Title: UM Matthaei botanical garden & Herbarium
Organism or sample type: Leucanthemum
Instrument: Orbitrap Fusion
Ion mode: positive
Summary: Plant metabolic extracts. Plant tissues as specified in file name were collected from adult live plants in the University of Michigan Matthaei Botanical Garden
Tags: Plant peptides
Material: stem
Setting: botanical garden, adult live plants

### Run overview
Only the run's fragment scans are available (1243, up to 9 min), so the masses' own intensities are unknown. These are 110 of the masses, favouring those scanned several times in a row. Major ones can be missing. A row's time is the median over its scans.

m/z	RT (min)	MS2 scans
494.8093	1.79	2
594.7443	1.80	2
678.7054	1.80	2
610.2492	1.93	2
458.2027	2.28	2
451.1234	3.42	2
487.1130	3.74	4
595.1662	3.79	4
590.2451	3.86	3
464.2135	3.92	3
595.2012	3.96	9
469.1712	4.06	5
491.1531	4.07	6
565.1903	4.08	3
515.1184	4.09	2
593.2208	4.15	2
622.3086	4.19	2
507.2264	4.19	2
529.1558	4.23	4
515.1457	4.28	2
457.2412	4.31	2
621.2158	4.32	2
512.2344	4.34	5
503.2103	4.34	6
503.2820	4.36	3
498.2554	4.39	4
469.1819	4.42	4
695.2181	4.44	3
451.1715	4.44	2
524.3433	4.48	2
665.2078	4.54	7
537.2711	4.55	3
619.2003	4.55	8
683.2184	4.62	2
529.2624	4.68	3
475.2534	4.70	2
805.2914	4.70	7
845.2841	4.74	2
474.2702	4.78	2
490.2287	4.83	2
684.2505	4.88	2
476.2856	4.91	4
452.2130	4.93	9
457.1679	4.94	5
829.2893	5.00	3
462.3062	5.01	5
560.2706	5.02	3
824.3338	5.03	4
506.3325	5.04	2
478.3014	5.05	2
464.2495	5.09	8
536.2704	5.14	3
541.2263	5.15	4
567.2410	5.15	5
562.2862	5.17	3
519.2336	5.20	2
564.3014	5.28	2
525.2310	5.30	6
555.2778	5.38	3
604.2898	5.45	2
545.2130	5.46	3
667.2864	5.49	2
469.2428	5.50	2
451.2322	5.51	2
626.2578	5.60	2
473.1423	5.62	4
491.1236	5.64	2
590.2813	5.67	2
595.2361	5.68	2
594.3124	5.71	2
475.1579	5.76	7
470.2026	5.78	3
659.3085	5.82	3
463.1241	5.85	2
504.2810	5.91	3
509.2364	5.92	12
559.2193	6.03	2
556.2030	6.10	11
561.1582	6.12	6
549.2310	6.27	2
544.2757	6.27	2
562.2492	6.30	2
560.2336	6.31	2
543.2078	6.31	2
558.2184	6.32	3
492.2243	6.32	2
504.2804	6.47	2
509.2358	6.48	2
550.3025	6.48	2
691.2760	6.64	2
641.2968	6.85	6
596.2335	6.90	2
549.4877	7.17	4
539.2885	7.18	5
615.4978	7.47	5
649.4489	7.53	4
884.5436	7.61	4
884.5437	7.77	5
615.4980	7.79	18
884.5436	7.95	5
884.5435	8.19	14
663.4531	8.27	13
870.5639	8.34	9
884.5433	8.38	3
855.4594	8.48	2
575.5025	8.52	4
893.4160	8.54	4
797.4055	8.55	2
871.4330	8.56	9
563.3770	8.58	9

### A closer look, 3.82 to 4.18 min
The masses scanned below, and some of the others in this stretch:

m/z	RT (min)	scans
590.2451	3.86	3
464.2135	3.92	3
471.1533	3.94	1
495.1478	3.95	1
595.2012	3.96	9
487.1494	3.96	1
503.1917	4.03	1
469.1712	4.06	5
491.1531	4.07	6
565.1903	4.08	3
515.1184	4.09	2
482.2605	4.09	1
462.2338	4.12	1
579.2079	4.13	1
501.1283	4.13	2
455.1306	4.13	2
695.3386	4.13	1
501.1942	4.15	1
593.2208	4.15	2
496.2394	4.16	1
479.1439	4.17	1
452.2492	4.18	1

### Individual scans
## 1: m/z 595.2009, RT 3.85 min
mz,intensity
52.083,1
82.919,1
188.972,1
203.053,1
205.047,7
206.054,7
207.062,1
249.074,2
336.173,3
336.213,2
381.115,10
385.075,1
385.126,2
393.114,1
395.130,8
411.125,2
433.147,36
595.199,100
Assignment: Likely formula C26H36O14 ([M+Na]+, ion C26H36NaO14+). Likely class: Lignan glycosides.
Chance of each structure for C26H36O14 [M+Na]+: COc1cc(CO)cc(OC)c1OC(CO)C(O)c1cc(OC)c(OC2OC(CO)C(O)C(O)C2O)c(OC)c1 (in silico) 0.20; something else 0.80

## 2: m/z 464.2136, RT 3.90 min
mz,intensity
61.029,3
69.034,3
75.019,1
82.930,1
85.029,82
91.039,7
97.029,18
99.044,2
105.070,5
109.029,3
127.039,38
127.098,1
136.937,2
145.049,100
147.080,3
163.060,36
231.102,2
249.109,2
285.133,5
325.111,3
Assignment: Likely formula C20H30O11 ([M+NH4]+, ion C20H34NO11+). Likely class: Organooxygen compounds.
Chance of each structure for C20H30O11 [M+NH4]+: OCC1OC(OCC2OC(OCCc3ccccc3)C(O)C(O)C2O)C(O)C(O)C1O 0.13; Phenethyl sophoroside, OCC1OC(OC2C(OCCc3ccccc3)OC(CO)C(O)C2O)C(O)C(O)C1O 0.07; something else 0.80

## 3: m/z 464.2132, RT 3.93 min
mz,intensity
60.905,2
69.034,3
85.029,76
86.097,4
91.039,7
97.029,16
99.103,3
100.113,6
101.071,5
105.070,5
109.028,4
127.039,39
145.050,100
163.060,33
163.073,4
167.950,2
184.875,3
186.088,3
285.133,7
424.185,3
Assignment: Assigned product ions: 163.060 C6H11O5+, 145.050 C6H9O4+, 127.039 C6H7O3+, 85.029 C4H5O2+. The ion is C20H34NO11+. Likely class: Organooxygen compounds.

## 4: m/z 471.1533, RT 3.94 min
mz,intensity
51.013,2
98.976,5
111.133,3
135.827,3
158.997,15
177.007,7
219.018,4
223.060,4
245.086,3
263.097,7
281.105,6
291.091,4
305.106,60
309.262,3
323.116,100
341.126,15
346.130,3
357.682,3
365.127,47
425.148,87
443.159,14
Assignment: Neutral losses: CO to 443.159, CH2O2 to 425.148. Formula: undetermined. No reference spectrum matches.

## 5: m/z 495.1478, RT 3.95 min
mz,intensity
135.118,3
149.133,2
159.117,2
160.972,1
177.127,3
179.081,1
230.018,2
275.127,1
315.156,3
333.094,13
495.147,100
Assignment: Neutral losses: C6H10O5 to 333.094. Fragments: 333.094 C15H18NaO7+, 315.156 C17H24NaO4+, 177.127 C12H17O+, 135.118 C10H15+. Ion formula probably C21H28NaO12+.

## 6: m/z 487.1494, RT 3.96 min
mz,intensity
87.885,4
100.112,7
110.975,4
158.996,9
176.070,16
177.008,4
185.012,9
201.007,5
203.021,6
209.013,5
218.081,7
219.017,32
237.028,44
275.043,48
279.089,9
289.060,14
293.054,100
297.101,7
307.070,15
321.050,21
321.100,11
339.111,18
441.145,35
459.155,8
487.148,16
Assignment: Neutral losses: CH2O2 to 441.145. Fragments with one fitting formula: 100.112 C6H14N+. Formula candidates: C19H27N4O9S+ 0.15. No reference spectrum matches.

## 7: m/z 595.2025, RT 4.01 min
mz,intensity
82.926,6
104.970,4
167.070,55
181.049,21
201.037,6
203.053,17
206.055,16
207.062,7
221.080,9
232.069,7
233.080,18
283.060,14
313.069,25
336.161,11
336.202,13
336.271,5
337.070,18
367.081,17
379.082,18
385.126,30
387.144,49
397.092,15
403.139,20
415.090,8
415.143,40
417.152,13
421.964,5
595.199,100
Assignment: The ion is C28H35O14+.

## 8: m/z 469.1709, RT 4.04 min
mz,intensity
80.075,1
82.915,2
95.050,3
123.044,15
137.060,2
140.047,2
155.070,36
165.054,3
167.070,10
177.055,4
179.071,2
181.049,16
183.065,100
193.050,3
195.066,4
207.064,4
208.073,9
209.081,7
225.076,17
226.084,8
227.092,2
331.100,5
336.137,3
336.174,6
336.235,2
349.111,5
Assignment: Fragment formulas: 225.076 C11H13O5+, 183.065 C9H11O4+, 155.070 C8H11O3+. Likely formula C22H28O11 ([M+H]+, ion C22H29O11+).
Chance of each structure for C22H28O11 [M+H]+: COc1cc(C(=O)C(CO)Oc2c(OC)cc(C(O)C(O)CO)cc2OC)cc(OC)c1O (in silico) 0.13; something else 0.87

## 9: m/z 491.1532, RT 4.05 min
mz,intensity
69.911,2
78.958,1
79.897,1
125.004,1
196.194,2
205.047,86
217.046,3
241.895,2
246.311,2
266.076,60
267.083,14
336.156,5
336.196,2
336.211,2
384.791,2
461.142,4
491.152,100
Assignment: Elutes with scan 8, and the two masses fit one molecule, C22H28O11, as [M+H]+ there and [M+Na]+ here. The ion is then C22H28NaO11+.
Chance of each structure for C22H28O11 [M+Na]+: COc1cc(C(=O)C(CO)Oc2c(OC)cc(C(O)C(O)CO)cc2OC)cc(OC)c1O (in silico) 0.19; something else 0.81

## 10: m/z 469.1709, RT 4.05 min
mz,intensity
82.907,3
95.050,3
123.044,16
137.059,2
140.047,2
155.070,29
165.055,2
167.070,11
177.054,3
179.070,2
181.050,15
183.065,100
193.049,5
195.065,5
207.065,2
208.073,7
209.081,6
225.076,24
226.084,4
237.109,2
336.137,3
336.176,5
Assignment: Likely formula C22H28O11 ([M+H]+, ion C22H29O11+).
Chance of each structure for C22H28O11 [M+H]+: COc1cc(C(=O)C(CO)Oc2c(OC)cc(C(O)C(O)CO)cc2OC)cc(OC)c1O (in silico) 0.13; something else 0.87

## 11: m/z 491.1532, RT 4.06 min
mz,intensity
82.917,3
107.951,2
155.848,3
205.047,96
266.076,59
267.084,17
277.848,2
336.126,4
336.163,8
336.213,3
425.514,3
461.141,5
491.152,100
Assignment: Comes out with scan 8, and the two masses fit one molecule, C22H28O11, as [M+H]+ there and [M+Na]+ here. So this ion is probably C22H28NaO11+.
Chance of each structure for C22H28O11 [M+Na]+: COc1cc(C(=O)C(CO)Oc2c(OC)cc(C(O)C(O)CO)cc2OC)cc(OC)c1O (in silico) 0.19; something else 0.81

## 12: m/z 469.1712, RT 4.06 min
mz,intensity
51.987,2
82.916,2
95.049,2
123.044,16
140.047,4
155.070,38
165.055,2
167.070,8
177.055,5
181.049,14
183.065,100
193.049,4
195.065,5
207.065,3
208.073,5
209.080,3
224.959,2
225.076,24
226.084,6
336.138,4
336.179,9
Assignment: Likely formula C22H28O11 ([M+H]+, ion C22H29O11+).
Chance of each structure for C22H28O11 [M+H]+: COc1cc(C(=O)C(CO)Oc2c(OC)cc(C(O)C(O)CO)cc2OC)cc(OC)c1O (in silico) 0.13; something else 0.87

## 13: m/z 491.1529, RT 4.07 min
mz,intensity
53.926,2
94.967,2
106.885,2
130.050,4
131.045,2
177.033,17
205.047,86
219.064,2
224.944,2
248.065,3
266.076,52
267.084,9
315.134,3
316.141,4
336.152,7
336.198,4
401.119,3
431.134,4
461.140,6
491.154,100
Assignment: Appears at about the same time as scan 8, and together they fit one molecule, C22H28O11, as [M+H]+ there and [M+Na]+ here. The ion is then C22H28NaO11+.
Chance of each structure for C22H28O11 [M+Na]+: COc1cc(C(=O)C(CO)Oc2c(OC)cc(C(O)C(O)CO)cc2OC)cc(OC)c1O (in silico) 0.19; something else 0.81

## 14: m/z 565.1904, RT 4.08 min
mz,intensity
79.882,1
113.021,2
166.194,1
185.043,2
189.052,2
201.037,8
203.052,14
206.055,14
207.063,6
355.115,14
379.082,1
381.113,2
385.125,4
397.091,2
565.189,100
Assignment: Likely formula C25H34O13 ([M+Na]+, ion C25H34NaO13+).
Chance of each structure for C25H34O13 [M+Na]+: COc1cc(C(OC2OC(CO)C(O)C(O)C2O)C(CO)Oc2c(OC)cc(CO)cc2OC)ccc1O (in silico) 0.20; something else 0.80

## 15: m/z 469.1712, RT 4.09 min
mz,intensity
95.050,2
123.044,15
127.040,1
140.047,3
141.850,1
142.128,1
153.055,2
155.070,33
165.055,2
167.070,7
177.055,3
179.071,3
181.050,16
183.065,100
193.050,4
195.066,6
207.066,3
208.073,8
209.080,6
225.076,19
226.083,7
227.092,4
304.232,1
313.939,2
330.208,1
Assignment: Fragment formulas: 225.076 C11H13O5+, 183.065 C9H11O4+, 155.070 C8H11O3+. The ion is C22H29O11+.

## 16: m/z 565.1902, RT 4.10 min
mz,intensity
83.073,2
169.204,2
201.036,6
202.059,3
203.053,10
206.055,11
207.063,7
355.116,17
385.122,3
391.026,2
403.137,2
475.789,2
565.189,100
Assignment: Assigned product ions: 355.116 C18H20NaO6+, 203.053 C6H12NaO6+. Likely formula C25H34O13 ([M+Na]+, ion C25H34NaO13+).
Chance of each structure for C25H34O13 [M+Na]+: COc1cc(C(OC2OC(CO)C(O)C(O)C2O)C(CO)Oc2c(OC)cc(CO)cc2OC)ccc1O (in silico) 0.20; something else 0.80

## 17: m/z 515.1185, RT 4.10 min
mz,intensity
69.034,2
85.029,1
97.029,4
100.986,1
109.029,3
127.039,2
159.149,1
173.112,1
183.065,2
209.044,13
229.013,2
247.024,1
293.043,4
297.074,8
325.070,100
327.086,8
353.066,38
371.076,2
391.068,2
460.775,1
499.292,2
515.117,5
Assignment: Ion formula probably C25H23O12+.

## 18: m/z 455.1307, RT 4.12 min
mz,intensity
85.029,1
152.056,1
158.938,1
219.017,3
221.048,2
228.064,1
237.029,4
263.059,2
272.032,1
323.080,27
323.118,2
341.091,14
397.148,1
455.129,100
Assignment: Ion formula probably C19H28KO10+. This ion alone may not settle the call.

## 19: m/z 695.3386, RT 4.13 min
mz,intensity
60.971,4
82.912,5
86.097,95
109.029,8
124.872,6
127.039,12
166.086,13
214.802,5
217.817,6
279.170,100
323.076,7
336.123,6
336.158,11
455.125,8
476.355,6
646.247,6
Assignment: Fragments with one fitting formula: 127.039 C6H7O3+, 109.029 C6H5O2+, 86.097 C5H12N+. Formula candidates: C34H51N2O13+ 0.10. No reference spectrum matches.

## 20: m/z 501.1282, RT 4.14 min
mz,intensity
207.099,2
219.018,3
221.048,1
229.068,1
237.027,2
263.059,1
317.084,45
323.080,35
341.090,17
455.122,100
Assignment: Neutral losses: CH2O2 to 455.122. Formula candidates: C19H25N4O10S+ 0.14. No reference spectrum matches.

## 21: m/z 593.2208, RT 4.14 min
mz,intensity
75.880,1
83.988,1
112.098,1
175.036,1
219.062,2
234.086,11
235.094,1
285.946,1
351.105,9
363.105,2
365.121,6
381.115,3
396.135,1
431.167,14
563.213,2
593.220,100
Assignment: Fragment formulas: 431.167 C21H28NaO8+, 381.115 C16H22NaO9+, 365.121 C16H22NaO8+, 351.105 C15H20NaO8+. Likely formula C27H38O13 ([M+Na]+, ion C27H38NaO13+). Likely class: Lignan glycosides.
Chance of each structure for C27H38O13 [M+Na]+: COc1cc(C(O)C(CO)Oc2c(OC)cc(CCCO)cc2OC)ccc1OC1OC(CO)C(O)C(O)C1O 0.43; something else 0.57

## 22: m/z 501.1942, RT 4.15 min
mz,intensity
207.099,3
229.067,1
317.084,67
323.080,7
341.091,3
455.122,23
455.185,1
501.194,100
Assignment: Peaks explained: 317.084 C11H18NaO9+, 207.099 C10H16NaO3+. Likely formula C21H34O12 ([M+Na]+, ion C21H34NaO12+).
Chance of each structure for C21H34O12 [M+Na]+: CC(C)(O)C1CC=C(C(=O)OC2OC(COC3OCC(O)C(O)C3O)C(O)C(O)C2O)CC1 0.24; CC(C)(O)C1CC=C(C(=O)OC2OC(COC3OCC(O)(CO)C3O)C(O)C(O)C2O)CC1 (in silico) 0.06; something else 0.70

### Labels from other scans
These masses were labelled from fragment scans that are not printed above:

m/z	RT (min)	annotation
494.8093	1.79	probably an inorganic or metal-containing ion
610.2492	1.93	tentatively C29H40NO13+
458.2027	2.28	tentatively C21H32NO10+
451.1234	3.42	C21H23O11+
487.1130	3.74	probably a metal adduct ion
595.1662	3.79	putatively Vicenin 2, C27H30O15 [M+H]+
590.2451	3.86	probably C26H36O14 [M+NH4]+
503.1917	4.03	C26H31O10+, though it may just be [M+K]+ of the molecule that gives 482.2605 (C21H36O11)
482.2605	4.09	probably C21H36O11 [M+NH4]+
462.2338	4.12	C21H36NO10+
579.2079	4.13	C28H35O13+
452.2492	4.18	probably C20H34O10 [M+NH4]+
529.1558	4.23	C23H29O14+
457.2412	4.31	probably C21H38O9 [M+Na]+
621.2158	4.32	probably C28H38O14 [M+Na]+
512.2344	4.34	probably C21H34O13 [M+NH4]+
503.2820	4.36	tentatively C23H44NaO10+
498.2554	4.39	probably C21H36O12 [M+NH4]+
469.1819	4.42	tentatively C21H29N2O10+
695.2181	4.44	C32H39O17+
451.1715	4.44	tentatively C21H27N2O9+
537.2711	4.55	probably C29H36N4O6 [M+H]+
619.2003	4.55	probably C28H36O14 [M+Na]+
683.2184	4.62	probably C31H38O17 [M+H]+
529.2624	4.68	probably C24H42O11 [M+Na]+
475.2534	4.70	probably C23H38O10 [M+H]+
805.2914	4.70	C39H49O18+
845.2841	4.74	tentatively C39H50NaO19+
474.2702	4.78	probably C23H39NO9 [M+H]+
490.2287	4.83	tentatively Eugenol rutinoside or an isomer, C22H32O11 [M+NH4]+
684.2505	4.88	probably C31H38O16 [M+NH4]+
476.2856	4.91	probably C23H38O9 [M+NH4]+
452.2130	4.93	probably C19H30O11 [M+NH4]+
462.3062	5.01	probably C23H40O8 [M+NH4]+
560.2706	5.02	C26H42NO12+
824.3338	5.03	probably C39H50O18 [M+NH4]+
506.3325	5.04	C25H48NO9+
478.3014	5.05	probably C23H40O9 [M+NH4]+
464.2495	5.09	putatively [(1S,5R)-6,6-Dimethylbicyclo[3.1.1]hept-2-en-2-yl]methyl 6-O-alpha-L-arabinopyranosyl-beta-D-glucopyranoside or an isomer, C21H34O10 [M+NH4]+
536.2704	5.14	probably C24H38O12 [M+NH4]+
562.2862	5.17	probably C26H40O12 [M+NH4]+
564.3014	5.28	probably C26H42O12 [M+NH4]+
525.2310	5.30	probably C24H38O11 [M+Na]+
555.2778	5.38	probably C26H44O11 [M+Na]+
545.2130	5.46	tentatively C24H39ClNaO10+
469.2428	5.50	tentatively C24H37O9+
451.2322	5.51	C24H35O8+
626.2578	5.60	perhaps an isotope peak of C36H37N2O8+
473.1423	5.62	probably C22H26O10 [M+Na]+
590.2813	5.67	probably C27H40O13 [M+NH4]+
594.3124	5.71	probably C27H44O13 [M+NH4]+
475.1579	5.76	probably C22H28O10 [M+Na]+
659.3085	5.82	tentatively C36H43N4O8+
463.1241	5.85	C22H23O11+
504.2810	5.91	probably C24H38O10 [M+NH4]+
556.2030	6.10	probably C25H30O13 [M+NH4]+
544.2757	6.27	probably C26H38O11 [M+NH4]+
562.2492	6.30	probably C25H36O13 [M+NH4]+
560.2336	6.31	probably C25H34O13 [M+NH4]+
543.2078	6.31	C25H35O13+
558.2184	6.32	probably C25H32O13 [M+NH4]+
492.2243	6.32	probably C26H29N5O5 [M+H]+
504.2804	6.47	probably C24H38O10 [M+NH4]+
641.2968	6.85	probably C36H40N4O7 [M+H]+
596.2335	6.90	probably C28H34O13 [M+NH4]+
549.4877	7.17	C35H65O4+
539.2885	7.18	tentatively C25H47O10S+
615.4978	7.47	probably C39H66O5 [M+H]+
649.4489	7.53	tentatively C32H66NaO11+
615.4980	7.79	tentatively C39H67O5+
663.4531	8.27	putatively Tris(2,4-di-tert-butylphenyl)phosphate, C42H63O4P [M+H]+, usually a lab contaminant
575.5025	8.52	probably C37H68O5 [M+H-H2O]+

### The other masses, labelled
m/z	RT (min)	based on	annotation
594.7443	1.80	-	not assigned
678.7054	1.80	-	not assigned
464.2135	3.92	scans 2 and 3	probably C20H30O11 [M+NH4]+
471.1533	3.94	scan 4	not assigned
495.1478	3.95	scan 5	tentatively C21H28NaO12+
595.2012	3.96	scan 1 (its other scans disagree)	probably C26H36O14 [M+Na]+
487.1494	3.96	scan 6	not assigned
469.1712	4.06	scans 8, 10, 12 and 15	probably C22H28O11 [M+H]+
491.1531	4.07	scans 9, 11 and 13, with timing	probably [M+Na]+ of the molecule that gives 469.1712 (C22H28O11)
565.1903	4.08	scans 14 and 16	probably C25H34O13 [M+Na]+
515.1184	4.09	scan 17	tentatively C25H23O12+
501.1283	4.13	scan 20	not assigned
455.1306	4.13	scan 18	tentatively C19H28KO10+
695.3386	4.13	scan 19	not assigned
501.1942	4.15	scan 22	probably C21H34O12 [M+Na]+
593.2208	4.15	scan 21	probably C27H38O13 [M+Na]+
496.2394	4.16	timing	probably [M+NH4]+ of the molecule that gives 501.1942 (C21H34O12)
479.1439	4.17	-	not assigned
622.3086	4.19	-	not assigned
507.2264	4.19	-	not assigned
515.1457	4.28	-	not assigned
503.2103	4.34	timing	probably [M+Na]+ of the molecule that gives 498.2554 (C21H36O12)
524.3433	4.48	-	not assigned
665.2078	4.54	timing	probably [M+H-H2O]+ of the molecule that gives 683.2184 (C31H38O17)
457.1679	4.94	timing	probably [M+Na]+ of the molecule that gives 452.2130 (C19H30O11)
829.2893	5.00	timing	probably [M+Na]+ of the molecule that gives 824.3338 (C39H50O18)
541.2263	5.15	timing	probably [M+Na]+ of the molecule that gives 536.2704 (C24H38O12)
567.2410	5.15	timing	probably [M+Na]+ of the molecule that gives 562.2862 (C26H40O12)
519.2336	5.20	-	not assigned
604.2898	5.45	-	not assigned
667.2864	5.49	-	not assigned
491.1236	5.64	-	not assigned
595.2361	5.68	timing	probably [M+Na]+ of the molecule that gives 590.2813 (C27H40O13)
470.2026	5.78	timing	probably [M+NH4]+ of the molecule that gives 475.1579 (C22H28O10)
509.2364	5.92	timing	probably [M+Na]+ of the molecule that gives 504.2810 (C24H38O10)
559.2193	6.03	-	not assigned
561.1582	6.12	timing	probably [M+Na]+ of the molecule that gives 556.2030 (C25H30O13)
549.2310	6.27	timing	probably [M+Na]+ of the molecule that gives 544.2757 (C26H38O11)
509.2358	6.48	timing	probably [M+Na]+ of the molecule that gives 504.2804 (C24H38O10)
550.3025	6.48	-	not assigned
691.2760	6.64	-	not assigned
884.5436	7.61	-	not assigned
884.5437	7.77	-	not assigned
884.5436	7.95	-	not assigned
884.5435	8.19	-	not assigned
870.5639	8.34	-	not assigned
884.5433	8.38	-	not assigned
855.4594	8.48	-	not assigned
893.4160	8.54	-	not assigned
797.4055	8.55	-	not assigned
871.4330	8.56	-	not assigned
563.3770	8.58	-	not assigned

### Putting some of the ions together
- At 4.06 min, 2 masses probably come from one molecule, C22H28O11: 469.1712 [M+H]+ and 491.1531 [M+Na]+.
- At 4.15 min, 2 masses probably come from one molecule, C21H34O12: 501.1942 [M+Na]+ and 496.2394 [M+NH4]+.
- At 4.39 min, 2 masses probably come from one molecule, C21H36O12: 498.2554 [M+NH4]+ and 503.2103 [M+Na]+.
- At 4.62 min, 2 masses probably come from one molecule, C31H38O17: 683.2184 [M+H]+ and 665.2078 [M+H-H2O]+.
- At 4.93 min, 2 masses probably come from one molecule, C19H30O11: 452.2130 [M+NH4]+ and 457.1679 [M+Na]+.
- At 5.03 min, 2 masses probably come from one molecule, C39H50O18: 824.3338 [M+NH4]+ and 829.2893 [M+Na]+.
- At 5.14 min, 2 masses probably come from one molecule, C24H38O12: 536.2704 [M+NH4]+ and 541.2263 [M+Na]+.
- At 5.17 min, 2 masses probably come from one molecule, C26H40O12: 562.2862 [M+NH4]+ and 567.2410 [M+Na]+.
- At 5.67 min, 2 masses probably come from one molecule, C27H40O13: 590.2813 [M+NH4]+ and 595.2361 [M+Na]+.
- At 5.76 min, 2 masses probably come from one molecule, C22H28O10: 475.1579 [M+Na]+ and 470.2026 [M+NH4]+.
- At 5.91 min, 2 masses probably come from one molecule, C24H38O10: 504.2810 [M+NH4]+ and 509.2364 [M+Na]+.
- At 6.10 min, 2 masses probably come from one molecule, C25H30O13: 556.2030 [M+NH4]+ and 561.1582 [M+Na]+.
- At 6.27 min, 2 masses probably come from one molecule, C26H38O11: 544.2757 [M+NH4]+ and 549.2310 [M+Na]+.
- At 6.47 min, 2 masses probably come from one molecule, C24H38O10: 504.2804 [M+NH4]+ and 509.2358 [M+Na]+.